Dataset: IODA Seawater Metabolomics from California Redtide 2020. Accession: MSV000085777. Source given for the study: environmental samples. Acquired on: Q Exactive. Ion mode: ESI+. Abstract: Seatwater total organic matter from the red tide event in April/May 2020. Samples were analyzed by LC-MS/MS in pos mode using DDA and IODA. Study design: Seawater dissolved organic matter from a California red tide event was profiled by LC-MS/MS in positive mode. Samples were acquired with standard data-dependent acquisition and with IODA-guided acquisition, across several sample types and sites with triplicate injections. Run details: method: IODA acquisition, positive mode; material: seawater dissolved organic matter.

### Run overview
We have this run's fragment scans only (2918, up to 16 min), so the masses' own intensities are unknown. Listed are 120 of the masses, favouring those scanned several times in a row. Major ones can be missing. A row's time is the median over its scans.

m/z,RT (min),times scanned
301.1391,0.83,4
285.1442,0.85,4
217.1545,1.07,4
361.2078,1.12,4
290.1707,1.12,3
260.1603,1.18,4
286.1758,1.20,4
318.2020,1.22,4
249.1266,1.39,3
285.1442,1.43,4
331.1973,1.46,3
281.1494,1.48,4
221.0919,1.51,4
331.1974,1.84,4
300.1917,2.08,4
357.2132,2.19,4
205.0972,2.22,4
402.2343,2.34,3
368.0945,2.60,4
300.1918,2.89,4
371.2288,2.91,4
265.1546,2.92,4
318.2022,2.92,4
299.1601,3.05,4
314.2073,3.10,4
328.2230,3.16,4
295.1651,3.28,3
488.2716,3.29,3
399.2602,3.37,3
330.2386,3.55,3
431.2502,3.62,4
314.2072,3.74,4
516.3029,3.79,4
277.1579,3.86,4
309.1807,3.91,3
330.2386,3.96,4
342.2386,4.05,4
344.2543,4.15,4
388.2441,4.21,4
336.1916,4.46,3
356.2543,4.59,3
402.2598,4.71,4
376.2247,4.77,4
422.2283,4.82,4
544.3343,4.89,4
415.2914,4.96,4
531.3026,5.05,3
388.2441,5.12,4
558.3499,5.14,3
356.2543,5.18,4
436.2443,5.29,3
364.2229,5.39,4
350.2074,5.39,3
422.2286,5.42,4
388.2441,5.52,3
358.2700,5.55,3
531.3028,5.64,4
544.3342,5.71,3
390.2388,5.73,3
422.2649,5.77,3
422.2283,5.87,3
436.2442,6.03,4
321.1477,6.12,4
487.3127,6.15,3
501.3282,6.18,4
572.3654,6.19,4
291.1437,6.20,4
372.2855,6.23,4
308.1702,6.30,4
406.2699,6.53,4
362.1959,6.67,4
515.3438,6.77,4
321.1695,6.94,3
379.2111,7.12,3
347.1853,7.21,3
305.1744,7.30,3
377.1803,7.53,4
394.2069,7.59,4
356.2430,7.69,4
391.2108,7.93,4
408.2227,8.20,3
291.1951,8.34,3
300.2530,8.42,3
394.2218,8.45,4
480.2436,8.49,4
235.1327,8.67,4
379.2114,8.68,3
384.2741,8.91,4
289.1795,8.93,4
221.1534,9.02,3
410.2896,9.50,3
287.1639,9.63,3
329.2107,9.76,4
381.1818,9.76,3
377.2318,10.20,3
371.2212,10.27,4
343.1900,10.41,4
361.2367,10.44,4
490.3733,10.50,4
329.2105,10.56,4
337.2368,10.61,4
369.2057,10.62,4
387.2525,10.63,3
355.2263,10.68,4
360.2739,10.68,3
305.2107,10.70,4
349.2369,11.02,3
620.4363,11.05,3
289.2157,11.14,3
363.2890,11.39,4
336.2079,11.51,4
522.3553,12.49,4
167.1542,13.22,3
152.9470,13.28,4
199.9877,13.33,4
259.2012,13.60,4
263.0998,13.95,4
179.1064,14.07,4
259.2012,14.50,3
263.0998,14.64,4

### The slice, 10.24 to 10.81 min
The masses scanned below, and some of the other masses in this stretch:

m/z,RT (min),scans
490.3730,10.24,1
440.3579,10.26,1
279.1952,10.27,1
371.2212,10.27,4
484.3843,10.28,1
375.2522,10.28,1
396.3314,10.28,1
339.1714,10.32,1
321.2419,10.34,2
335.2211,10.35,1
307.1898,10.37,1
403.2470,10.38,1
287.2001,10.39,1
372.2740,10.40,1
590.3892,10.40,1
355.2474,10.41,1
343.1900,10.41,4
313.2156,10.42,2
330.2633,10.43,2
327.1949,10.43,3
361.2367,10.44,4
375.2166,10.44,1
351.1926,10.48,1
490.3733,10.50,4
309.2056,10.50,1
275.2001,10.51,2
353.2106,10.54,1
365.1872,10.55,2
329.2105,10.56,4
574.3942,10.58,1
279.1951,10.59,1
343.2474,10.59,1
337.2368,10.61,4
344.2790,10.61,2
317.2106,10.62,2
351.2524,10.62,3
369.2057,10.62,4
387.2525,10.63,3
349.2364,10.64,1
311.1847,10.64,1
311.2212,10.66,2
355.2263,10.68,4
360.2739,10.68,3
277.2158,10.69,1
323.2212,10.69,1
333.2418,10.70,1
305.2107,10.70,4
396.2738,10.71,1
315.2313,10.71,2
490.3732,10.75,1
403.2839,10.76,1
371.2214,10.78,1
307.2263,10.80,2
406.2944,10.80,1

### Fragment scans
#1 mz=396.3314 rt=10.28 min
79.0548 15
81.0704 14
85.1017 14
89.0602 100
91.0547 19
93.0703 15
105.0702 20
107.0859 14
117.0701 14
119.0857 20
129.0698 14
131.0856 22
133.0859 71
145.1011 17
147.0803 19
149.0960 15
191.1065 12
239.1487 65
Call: Ion C20H46NO6+, likely [M+NH4]+ of C20H42O6; structure open.
Peaks:
239.1487 C10H23O6+ (loss of C10H23N)
149.0960 C10H13O+
147.0803 C10H11O+
145.1011 C11H13+
133.0859 C6H13O3+
131.0856 C10H11+
129.0698 C10H9+
119.0857 C9H11+
117.0701 C9H9+
107.0859 C8H11+
105.0702 C8H9+
93.0703 C7H9+
91.0547 C7H7+
89.0602 C4H9O2+
85.1017 C6H13+
81.0704 C6H9+
79.0548 C6H7+
Ranked candidates for C20H42O6 [M+NH4]+:
0.46 2-[2-[2-[2-(2-decoxyethoxy)ethoxy]ethoxy]ethoxy]ethanol, CCCCCCCCCCOCCOCCOCCOCCOCCO
0.05 CC(C)CCCCCCCOCCOCCOCCOCCOCCO
0.49 not listed

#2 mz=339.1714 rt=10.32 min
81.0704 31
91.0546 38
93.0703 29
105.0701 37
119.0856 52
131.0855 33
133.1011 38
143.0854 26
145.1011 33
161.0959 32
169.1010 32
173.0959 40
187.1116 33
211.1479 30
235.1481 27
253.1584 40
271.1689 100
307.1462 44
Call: Tentative formulas, best first: C18H28O4P+ 0.20. Mass differences fit CH4O to 307.1462. Small ions: 169.1010 C13H13+, 161.0959 C11H13O+, 145.1011 C11H13+, 143.0854 C11H11+, 133.1011 C10H13+, 131.0855 C10H11+, 119.0856 C9H11+, 105.0701 C8H9+, 93.0703 C7H9+, 91.0546 C7H7+, 81.0704 C6H9+. Commonly read as 91.0546 (benzyl or tropylium), though other structures fit.

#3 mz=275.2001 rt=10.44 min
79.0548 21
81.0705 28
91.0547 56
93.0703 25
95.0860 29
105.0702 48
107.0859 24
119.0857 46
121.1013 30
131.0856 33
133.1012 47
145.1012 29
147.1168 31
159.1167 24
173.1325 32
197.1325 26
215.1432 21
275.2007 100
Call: The ion is C18H27O2+.
Peaks:
275.2007 precursor
215.1432 C15H19O+ (loss of C3H8O)
197.1325 C15H17+
173.1325 C13H17+ (loss of C5H10O2)
159.1167 C12H15+ (loss of C6H12O2)
147.1168 C11H15+ (loss of C7H12O2)
145.1012 C11H13+ (loss of C7H14O2)
133.1012 C10H13+ (loss of C8H14O2)
131.0856 C10H11+ (loss of C8H16O2)
121.1013 C9H13+ (loss of C9H14O2)
119.0857 C9H11+ (loss of C9H16O2)
107.0859 C8H11+ (loss of C10H16O2)
105.0702 C8H9+ (loss of C10H18O2)
95.0860 C7H11+ (loss of C11H16O2)
93.0703 C7H9+ (loss of C11H18O2)
91.0547 C7H7+ (loss of C11H20O2)
81.0705 C6H9+ (loss of C12H18O2)
79.0548 C6H7+ (loss of C12H20O2)

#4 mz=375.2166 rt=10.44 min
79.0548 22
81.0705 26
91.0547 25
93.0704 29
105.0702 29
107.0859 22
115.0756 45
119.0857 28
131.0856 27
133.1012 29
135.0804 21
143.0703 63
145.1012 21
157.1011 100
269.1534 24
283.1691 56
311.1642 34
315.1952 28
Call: The ion is C22H31O5+.
Peaks:
315.1952 C20H27O3+ (loss of C2H4O2)
311.1642 C20H23O3+
283.1691 C19H23O2+ (loss of C3H8O3)
269.1534 C18H21O2+ (loss of C4H10O3)
157.1011 C12H13+
145.1012 C11H13+
143.0703 C7H11O3+
135.0804 C9H11O+
133.1012 C10H13+
131.0856 C10H11+
119.0857 C9H11+
115.0756 C6H11O2+
107.0859 C8H11+
105.0702 C8H9+
93.0704 C7H9+
91.0547 C7H7+
81.0705 C6H9+
79.0548 C6H7+

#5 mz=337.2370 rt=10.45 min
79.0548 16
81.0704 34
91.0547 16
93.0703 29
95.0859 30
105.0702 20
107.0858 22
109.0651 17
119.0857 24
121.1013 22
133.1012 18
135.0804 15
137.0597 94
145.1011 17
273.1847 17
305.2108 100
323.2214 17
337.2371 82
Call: The ion is C20H33O4+.
Peaks:
337.2371 precursor
323.2214 C19H31O4+ (loss of CH2)
305.2108 C19H29O3+ (loss of CH4O)
273.1847 C18H25O2+
145.1011 C11H13+ (loss of C9H20O4)
137.0597 C8H9O2+
135.0804 C9H11O+
133.1012 C10H13+
121.1013 C9H13+
119.0857 C9H11+
109.0651 C7H9O+
107.0858 C8H11+
105.0702 C8H9+
95.0859 C7H11+
93.0703 C7H9+
91.0547 C7H7+
81.0704 C6H9+
79.0548 C6H7+

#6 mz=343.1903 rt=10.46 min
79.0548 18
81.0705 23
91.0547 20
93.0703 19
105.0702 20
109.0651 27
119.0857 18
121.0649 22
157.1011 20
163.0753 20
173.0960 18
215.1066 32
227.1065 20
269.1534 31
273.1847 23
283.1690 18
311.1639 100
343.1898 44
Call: The ion is C21H27O4+.
Peaks:
343.1898 precursor
311.1639 C20H23O3+ (loss of CH4O)
283.1690 C19H23O2+ (loss of C2H4O2)
273.1847 C18H25O2+ (loss of C3H2O2)
269.1534 C18H21O2+ (loss of C3H6O2)
227.1065 C15H15O2+ (loss of C6H12O2)
215.1066 C14H15O2+ (loss of C7H12O2)
173.0960 C12H13O+ (loss of C9H14O3)
163.0753 C10H11O2+ (loss of C11H16O2)
157.1011 C12H13+ (loss of C9H14O4)
121.0649 C8H9O+
119.0857 C9H11+
109.0651 C7H9O+
105.0702 C8H9+
93.0703 C7H9+
91.0547 C7H7+
81.0705 C6H9+
79.0548 C6H7+

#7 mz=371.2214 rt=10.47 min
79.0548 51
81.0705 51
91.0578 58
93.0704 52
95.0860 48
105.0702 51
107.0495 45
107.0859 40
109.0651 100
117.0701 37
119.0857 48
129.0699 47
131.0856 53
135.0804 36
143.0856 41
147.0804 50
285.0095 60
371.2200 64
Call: The ion is C23H31O4+.
Peaks:
371.2200 precursor
147.0804 C10H11O+
143.0856 C11H11+
135.0804 C9H11O+
131.0856 C10H11+
129.0699 C10H9+
119.0857 C9H11+
117.0701 C9H9+
109.0651 C7H9O+
107.0859 C8H11+
107.0495 C7H7O+
105.0702 C8H9+
95.0860 C7H11+
93.0704 C7H9+
81.0705 C6H9+
79.0548 C6H7+

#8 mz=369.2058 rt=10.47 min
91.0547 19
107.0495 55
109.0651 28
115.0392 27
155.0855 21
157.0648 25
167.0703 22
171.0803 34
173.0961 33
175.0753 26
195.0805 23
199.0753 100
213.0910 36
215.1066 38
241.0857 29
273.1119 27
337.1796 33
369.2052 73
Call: The ion is C23H29O4+.
Peaks:
369.2052 precursor
337.1796 C22H25O3+ (loss of CH4O)
273.1119 C16H17O4+ (loss of C7H12)
241.0857 C15H13O3+ (loss of C8H16O)
215.1066 C14H15O2+ (loss of C9H14O2)
213.0910 C14H13O2+ (loss of C9H16O2)
199.0753 C13H11O2+ (loss of C10H18O2)
195.0805 C14H11O+ (loss of C9H18O3)
175.0753 C11H11O2+ (loss of C12H18O2)
173.0961 C12H13O+ (loss of C11H16O3)
171.0803 C12H11O+ (loss of C11H18O3)
167.0703 C9H11O3+
157.0648 C11H9O+
155.0855 C12H11+
115.0392 C5H7O3+
109.0651 C7H9O+
107.0495 C7H7O+
91.0547 C7H7+

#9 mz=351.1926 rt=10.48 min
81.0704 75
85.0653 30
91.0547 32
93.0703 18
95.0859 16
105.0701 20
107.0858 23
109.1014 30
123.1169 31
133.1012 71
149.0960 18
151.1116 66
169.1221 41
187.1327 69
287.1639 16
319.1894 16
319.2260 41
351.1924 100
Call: Tentative composition C21H28NaO3+. Another ion of the same compound would help confirm this.
Peaks:
351.1924 precursor
287.1639 C18H23O3+ (loss of C3H5Na)
187.1327 C10H19O3+ (loss of C11H9Na)
169.1221 C10H17O2+ (loss of C11H11NaO)
151.1116 C10H15O+
149.0960 C10H13O+
133.1012 C10H13+
123.1169 C9H15+
109.1014 C8H13+
107.0858 C8H11+
105.0701 C8H9+
95.0859 C7H11+
93.0703 C7H9+
91.0547 C7H7+
85.0653 C5H9O+
81.0704 C6H9+

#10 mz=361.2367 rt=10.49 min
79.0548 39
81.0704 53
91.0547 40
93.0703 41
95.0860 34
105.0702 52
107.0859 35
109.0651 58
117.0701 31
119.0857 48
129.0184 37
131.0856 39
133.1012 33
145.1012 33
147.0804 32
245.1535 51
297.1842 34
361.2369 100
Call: The ion is C22H33O4+.
Peaks:
361.2369 precursor
297.1842 C20H25O2+
245.1535 C16H21O2+ (loss of C6H12O2)
147.0804 C10H11O+
145.1012 C11H13+
133.1012 C10H13+
131.0856 C10H11+
129.0184 C5H5O4+
119.0857 C9H11+
117.0701 C9H9+
109.0651 C7H9O+
107.0859 C8H11+
105.0702 C8H9+
95.0860 C7H11+
93.0703 C7H9+
91.0547 C7H7+
81.0704 C6H9+
79.0548 C6H7+

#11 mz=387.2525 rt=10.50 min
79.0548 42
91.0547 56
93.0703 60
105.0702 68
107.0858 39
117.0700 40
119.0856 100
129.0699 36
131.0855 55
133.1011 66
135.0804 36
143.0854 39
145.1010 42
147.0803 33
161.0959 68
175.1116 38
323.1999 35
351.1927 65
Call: The ion is C24H35O4+.
Peaks:
323.1999 C22H27O2+
175.1116 C12H15O+
161.0959 C11H13O+
147.0803 C10H11O+
145.1010 C11H13+
143.0854 C11H11+
135.0804 C9H11O+
133.1011 C10H13+
131.0855 C10H11+
129.0699 C10H9+
119.0856 C9H11+
117.0700 C9H9+
107.0858 C8H11+
105.0702 C8H9+
93.0703 C7H9+
91.0547 C7H7+
79.0548 C6H7+

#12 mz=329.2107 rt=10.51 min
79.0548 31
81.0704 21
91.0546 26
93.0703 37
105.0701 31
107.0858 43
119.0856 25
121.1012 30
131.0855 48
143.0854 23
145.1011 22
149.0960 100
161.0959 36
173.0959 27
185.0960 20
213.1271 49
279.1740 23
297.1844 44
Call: The ion is C21H29O3+.
Peaks:
297.1844 C20H25O2+ (loss of CH4O)
279.1740 C20H23O+
213.1271 C15H17O+ (loss of C6H12O2)
185.0960 C13H13O+ (loss of C8H16O2)
173.0959 C12H13O+ (loss of C9H16O2)
161.0959 C11H13O+ (loss of C10H16O2)
149.0960 C10H13O+ (loss of C11H16O2)
145.1011 C11H13+ (loss of C10H16O3)
143.0854 C11H11+ (loss of C10H18O3)
131.0855 C10H11+ (loss of C11H18O3)
121.1012 C9H13+
119.0856 C9H11+
107.0858 C8H11+
105.0701 C8H9+
93.0703 C7H9+
91.0546 C7H7+
81.0704 C6H9+
79.0548 C6H7+

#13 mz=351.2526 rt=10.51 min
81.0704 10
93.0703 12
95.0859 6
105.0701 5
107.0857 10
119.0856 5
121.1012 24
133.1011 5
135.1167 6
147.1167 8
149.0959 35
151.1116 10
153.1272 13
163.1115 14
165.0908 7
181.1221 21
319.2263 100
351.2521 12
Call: Ion C21H35O4+, likely [M+H]+ of C21H34O4; structure open.
Peaks:
351.2521 precursor
319.2263 C20H31O3+ (loss of CH4O)
181.1221 C11H17O2+ (loss of C10H18O2)
165.0908 C10H13O2+ (loss of C11H22O2)
163.1115 C11H15O+ (loss of C10H20O3)
153.1272 C10H17O+ (loss of C11H18O3)
151.1116 C10H15O+
149.0959 C10H13O+
147.1167 C11H15+
135.1167 C10H15+
133.1011 C10H13+
121.1012 C9H13+
119.0856 C9H11+
107.0857 C8H11+
105.0701 C8H9+
95.0859 C7H11+
93.0703 C7H9+
81.0704 C6H9+

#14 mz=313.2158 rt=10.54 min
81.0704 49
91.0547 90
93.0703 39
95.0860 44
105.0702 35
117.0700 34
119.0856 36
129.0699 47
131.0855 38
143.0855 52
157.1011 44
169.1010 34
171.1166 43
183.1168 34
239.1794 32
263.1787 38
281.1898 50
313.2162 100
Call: The ion is C21H29O2+.
Peaks:
313.2162 precursor
281.1898 C20H25O+ (loss of CH4O)
263.1787 C20H23+
239.1794 C18H23+ (loss of C3H6O2)
183.1168 C14H15+ (loss of C7H14O2)
171.1166 C13H15+ (loss of C8H14O2)
169.1010 C13H13+ (loss of C8H16O2)
157.1011 C12H13+ (loss of C9H16O2)
143.0855 C11H11+ (loss of C10H18O2)
131.0855 C10H11+ (loss of C11H18O2)
129.0699 C10H9+ (loss of C11H20O2)
119.0856 C9H11+ (loss of C12H18O2)
117.0700 C9H9+ (loss of C12H20O2)
105.0702 C8H9+
95.0860 C7H11+
93.0703 C7H9+
91.0547 C7H7+
81.0704 C6H9+

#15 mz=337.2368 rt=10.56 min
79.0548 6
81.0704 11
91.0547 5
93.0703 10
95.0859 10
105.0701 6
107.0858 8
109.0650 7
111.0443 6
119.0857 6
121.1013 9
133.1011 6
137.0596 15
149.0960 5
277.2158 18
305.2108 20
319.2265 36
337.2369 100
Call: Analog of 8-[3-oxo-2-[(E)-pent-2-enyl]cyclopenten-1-yl]octanoic acid (CCC=CCC1=C(CCCCCCCC(=O)O)CCC1=O); mass difference +44.0262, +C2H4O. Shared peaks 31, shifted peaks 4. That gives C20H32O4 ([M+H]+). Treat the relationship as a lead only.
Peaks:
337.2369 precursor
319.2265 C20H31O3+ (loss of H2O)
149.0960 C10H13O+ (loss of C10H20O3)
133.1011 C10H13+
121.1013 C9H13+
119.0857 C9H11+
109.0650 C7H9O+
107.0858 C8H11+
105.0701 C8H9+
95.0859 C7H11+
93.0703 C7H9+
91.0547 C7H7+
81.0704 C6H9+
79.0548 C6H7+

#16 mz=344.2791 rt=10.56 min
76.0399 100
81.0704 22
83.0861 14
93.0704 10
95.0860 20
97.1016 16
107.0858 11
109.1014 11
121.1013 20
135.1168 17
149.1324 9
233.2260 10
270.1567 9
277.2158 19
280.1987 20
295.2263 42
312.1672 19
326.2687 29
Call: The ion is C19H38NO4+. Class: Carboxylic acids and derivatives.
Peaks:
326.2687 C19H36NO3+ (loss of H2O)
295.2263 C18H31O3+
277.2158 C18H29O2+
233.2260 C17H29+
149.1324 C11H17+
135.1168 C10H15+
121.1013 C9H13+
109.1014 C8H13+
107.0858 C8H11+
97.1016 C7H13+
95.0860 C7H11+
93.0704 C7H9+
83.0861 C6H11+
81.0704 C6H9+
76.0399 C2H6NO2+

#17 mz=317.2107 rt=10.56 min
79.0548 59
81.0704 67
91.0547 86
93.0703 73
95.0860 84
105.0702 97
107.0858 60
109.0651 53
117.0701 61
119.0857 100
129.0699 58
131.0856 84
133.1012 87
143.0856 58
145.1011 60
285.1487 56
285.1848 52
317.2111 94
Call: Ion C20H29O3+, likely [M+H]+ of C20H28O3; structure open.
Peaks:
317.2111 precursor
285.1848 C19H25O2+ (loss of CH4O)
145.1011 C11H13+ (loss of C9H16O3)
143.0856 C11H11+ (loss of C9H18O3)
133.1012 C10H13+ (loss of C10H16O3)
131.0856 C10H11+ (loss of C10H18O3)
129.0699 C10H9+ (loss of C10H20O3)
119.0857 C9H11+ (loss of C11H18O3)
117.0701 C9H9+
109.0651 C7H9O+
107.0858 C8H11+
105.0702 C8H9+
95.0860 C7H11+
93.0703 C7H9+
91.0547 C7H7+
81.0704 C6H9+
79.0548 C6H7+
Ranked candidates for C20H28O3 [M+H]+:
0.10 CC(C)c1ccc2c(c1)C(O)CC1C(C)(C(=O)O)CCCC21C
0.03 CCC=CCC=CC=CC=CC1OC(=O)CCCC=CCC1O
0.87 not listed

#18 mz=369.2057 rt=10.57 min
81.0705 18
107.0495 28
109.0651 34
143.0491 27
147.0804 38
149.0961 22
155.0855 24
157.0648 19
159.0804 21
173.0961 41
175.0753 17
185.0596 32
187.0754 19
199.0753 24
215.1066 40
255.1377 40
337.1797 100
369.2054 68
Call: The ion is C23H29O4+.
Peaks:
369.2054 precursor
337.1797 C22H25O3+ (loss of CH4O)
255.1377 C17H19O2+ (loss of C6H10O2)
215.1066 C14H15O2+ (loss of C9H14O2)
199.0753 C13H11O2+ (loss of C10H18O2)
187.0754 C12H11O2+ (loss of C11H18O2)
185.0596 C12H9O2+ (loss of C11H20O2)
175.0753 C11H11O2+ (loss of C12H18O2)
173.0961 C12H13O+ (loss of C11H16O3)
159.0804 C11H11O+
157.0648 C11H9O+
155.0855 C12H11+
149.0961 C10H13O+
147.0804 C10H11O+
143.0491 C10H7O+
109.0651 C7H9O+
107.0495 C7H7O+
81.0705 C6H9+

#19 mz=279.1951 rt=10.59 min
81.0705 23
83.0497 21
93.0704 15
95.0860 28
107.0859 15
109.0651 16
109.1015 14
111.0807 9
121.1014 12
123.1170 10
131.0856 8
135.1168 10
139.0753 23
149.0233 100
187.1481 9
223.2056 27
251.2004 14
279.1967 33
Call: The ion is C17H27O3+.
Peaks:
279.1967 precursor
251.2004 C16H27O2+ (loss of CO)
223.2056 C15H27O+ (loss of C2O2)
187.1481 C14H19+ (loss of C3H8O3)
139.0753 C8H11O2+ (loss of C9H16O)
135.1168 C10H15+ (loss of C7H12O3)
131.0856 C10H11+ (loss of C7H16O3)
123.1170 C9H15+ (loss of C8H12O3)
121.1014 C9H13+ (loss of C8H14O3)
111.0807 C7H11O+ (loss of C10H16O2)
109.1015 C8H13+ (loss of C9H14O3)
109.0651 C7H9O+ (loss of C10H18O2)
107.0859 C8H11+ (loss of C9H16O3)
95.0860 C7H11+ (loss of C10H16O3)
93.0704 C7H9+ (loss of C10H18O3)
83.0497 C5H7O+ (loss of C12H20O2)
81.0705 C6H9+ (loss of C11H18O3)

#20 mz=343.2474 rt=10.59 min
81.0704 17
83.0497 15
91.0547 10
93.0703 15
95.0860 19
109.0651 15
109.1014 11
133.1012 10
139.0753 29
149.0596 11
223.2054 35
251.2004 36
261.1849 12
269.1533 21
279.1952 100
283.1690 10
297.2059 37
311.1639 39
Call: Ion C19H35O5+, likely [M+H]+ of C19H34O5; structure open.
Peaks:
297.2059 C17H29O4+ (loss of C2H6O)
279.1952 C17H27O3+
261.1849 C17H25O2+
251.2004 C16H27O2+ (loss of C3H8O3)
223.2054 C15H27O+ (loss of C4H8O4)
149.0596 C9H9O2+
139.0753 C8H11O2+
133.1012 C10H13+
109.1014 C8H13+
109.0651 C7H9O+
95.0860 C7H11+
93.0703 C7H9+
91.0547 C7H7+
83.0497 C5H7O+
81.0704 C6H9+

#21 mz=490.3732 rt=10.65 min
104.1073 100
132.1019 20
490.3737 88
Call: The ion is C26H52NO7+.
Peaks:
490.3737 precursor
132.1019 C6H14NO2+
104.1073 C5H14NO+

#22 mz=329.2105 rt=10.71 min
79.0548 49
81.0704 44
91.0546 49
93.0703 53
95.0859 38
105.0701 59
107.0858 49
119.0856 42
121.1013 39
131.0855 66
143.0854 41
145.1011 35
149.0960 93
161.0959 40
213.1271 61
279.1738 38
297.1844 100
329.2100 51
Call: The ion is C21H29O3+.
Peaks:
329.2100 precursor
297.1844 C20H25O2+ (loss of CH4O)
279.1738 C20H23O+
213.1271 C15H17O+ (loss of C6H12O2)
161.0959 C11H13O+ (loss of C10H16O2)
149.0960 C10H13O+ (loss of C11H16O2)
145.1011 C11H13+ (loss of C10H16O3)
143.0854 C11H11+ (loss of C10H18O3)
131.0855 C10H11+ (loss of C11H18O3)
121.1013 C9H13+
119.0856 C9H11+
107.0858 C8H11+
105.0701 C8H9+
95.0859 C7H11+
93.0703 C7H9+
91.0546 C7H7+
81.0704 C6H9+
79.0548 C6H7+

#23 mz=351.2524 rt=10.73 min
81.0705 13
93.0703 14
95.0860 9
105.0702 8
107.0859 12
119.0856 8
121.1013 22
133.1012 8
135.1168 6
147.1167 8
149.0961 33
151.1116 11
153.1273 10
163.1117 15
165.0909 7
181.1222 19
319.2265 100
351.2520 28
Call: Ion C21H35O4+, likely [M+H]+ of C21H34O4; structure open.
Peaks:
351.2520 precursor
319.2265 C20H31O3+ (loss of CH4O)
181.1222 C11H17O2+ (loss of C10H18O2)
165.0909 C10H13O2+ (loss of C11H22O2)
163.1117 C11H15O+ (loss of C10H20O3)
153.1273 C10H17O+ (loss of C11H18O3)
151.1116 C10H15O+
149.0961 C10H13O+
147.1167 C11H15+
135.1168 C10H15+
133.1012 C10H13+
121.1013 C9H13+
119.0856 C9H11+
107.0859 C8H11+
105.0702 C8H9+
95.0860 C7H11+
93.0703 C7H9+
81.0705 C6H9+

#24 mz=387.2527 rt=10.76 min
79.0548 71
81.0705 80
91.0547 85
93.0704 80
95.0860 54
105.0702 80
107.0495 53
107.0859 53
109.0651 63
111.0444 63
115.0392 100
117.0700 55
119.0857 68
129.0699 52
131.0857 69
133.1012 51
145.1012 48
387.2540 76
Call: The ion is C24H35O4+.
Peaks:
387.2540 precursor
145.1012 C11H13+
133.1012 C10H13+
131.0857 C10H11+
129.0699 C10H9+
119.0857 C9H11+
117.0700 C9H9+
115.0392 C5H7O3+
111.0444 C6H7O2+
109.0651 C7H9O+
107.0859 C8H11+
107.0495 C7H7O+
105.0702 C8H9+
95.0860 C7H11+
93.0704 C7H9+
91.0547 C7H7+
81.0705 C6H9+
79.0548 C6H7+

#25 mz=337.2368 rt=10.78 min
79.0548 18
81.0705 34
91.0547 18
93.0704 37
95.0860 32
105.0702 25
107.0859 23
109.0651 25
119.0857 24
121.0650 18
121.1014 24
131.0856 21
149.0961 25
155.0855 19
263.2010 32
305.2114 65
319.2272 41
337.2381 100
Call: The ion is C20H33O4+.
Peaks:
337.2381 precursor
319.2272 C20H31O3+ (loss of H2O)
305.2114 C19H29O3+ (loss of CH4O)
263.2010 C17H27O2+ (loss of C3H6O2)
155.0855 C12H11+
149.0961 C10H13O+ (loss of C10H20O3)
131.0856 C10H11+
121.1014 C9H13+
121.0650 C8H9O+
119.0857 C9H11+
109.0651 C7H9O+
107.0859 C8H11+
105.0702 C8H9+
95.0860 C7H11+
93.0704 C7H9+
91.0547 C7H7+
81.0705 C6H9+
79.0548 C6H7+

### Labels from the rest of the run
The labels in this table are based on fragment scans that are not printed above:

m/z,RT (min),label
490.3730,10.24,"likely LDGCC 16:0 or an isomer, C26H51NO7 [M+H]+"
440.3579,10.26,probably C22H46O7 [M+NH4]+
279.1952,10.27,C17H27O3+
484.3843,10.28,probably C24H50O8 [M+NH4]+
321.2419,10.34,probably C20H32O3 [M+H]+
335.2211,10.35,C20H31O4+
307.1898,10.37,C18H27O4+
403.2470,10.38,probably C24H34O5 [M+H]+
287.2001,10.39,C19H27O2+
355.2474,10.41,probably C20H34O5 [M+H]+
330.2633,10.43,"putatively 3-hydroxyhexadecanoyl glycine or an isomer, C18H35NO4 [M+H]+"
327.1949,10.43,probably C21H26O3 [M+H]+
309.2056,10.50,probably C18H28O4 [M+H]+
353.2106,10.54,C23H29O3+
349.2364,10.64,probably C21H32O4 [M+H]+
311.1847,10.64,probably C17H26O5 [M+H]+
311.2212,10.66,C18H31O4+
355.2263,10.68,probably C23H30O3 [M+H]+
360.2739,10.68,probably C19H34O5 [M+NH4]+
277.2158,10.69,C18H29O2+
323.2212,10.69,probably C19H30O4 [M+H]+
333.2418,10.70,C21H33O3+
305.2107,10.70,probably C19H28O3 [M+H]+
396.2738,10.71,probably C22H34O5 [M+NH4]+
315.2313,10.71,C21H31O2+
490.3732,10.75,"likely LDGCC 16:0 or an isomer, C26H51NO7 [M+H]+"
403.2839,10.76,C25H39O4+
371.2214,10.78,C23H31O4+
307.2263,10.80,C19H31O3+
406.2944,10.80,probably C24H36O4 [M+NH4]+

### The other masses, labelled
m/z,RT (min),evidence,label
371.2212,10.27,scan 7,C23H31O4+
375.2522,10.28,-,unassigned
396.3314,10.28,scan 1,probably C20H42O6 [M+NH4]+
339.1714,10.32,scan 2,unassigned
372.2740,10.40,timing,probably [M+NH4]+ of the molecule that gives 355.2474 (C20H34O5)
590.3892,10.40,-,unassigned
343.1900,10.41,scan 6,C21H27O4+
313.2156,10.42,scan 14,C21H29O2+
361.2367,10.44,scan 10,C22H33O4+
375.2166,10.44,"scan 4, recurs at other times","C22H31O5+ (perhaps background, or a peak's tail)"
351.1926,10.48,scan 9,tentatively C21H28NaO3+
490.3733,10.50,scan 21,C26H52NO7+
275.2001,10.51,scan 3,C18H27O2+
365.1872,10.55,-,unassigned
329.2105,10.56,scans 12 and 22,C21H29O3+
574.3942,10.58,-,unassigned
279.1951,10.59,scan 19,C17H27O3+
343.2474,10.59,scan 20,probably C19H34O5 [M+H]+
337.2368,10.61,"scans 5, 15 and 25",probably C20H32O4 [M+H]+
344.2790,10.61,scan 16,C19H38NO4+
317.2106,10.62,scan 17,probably C20H28O3 [M+H]+
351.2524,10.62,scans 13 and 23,probably C21H34O4 [M+H]+
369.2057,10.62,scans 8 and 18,C23H29O4+
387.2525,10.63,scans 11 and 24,C24H35O4+

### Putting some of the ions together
- At 10.41 min, 2 masses probably come from one molecule, C20H34O5: 355.2474 [M+H]+ and 372.2740 [M+NH4]+.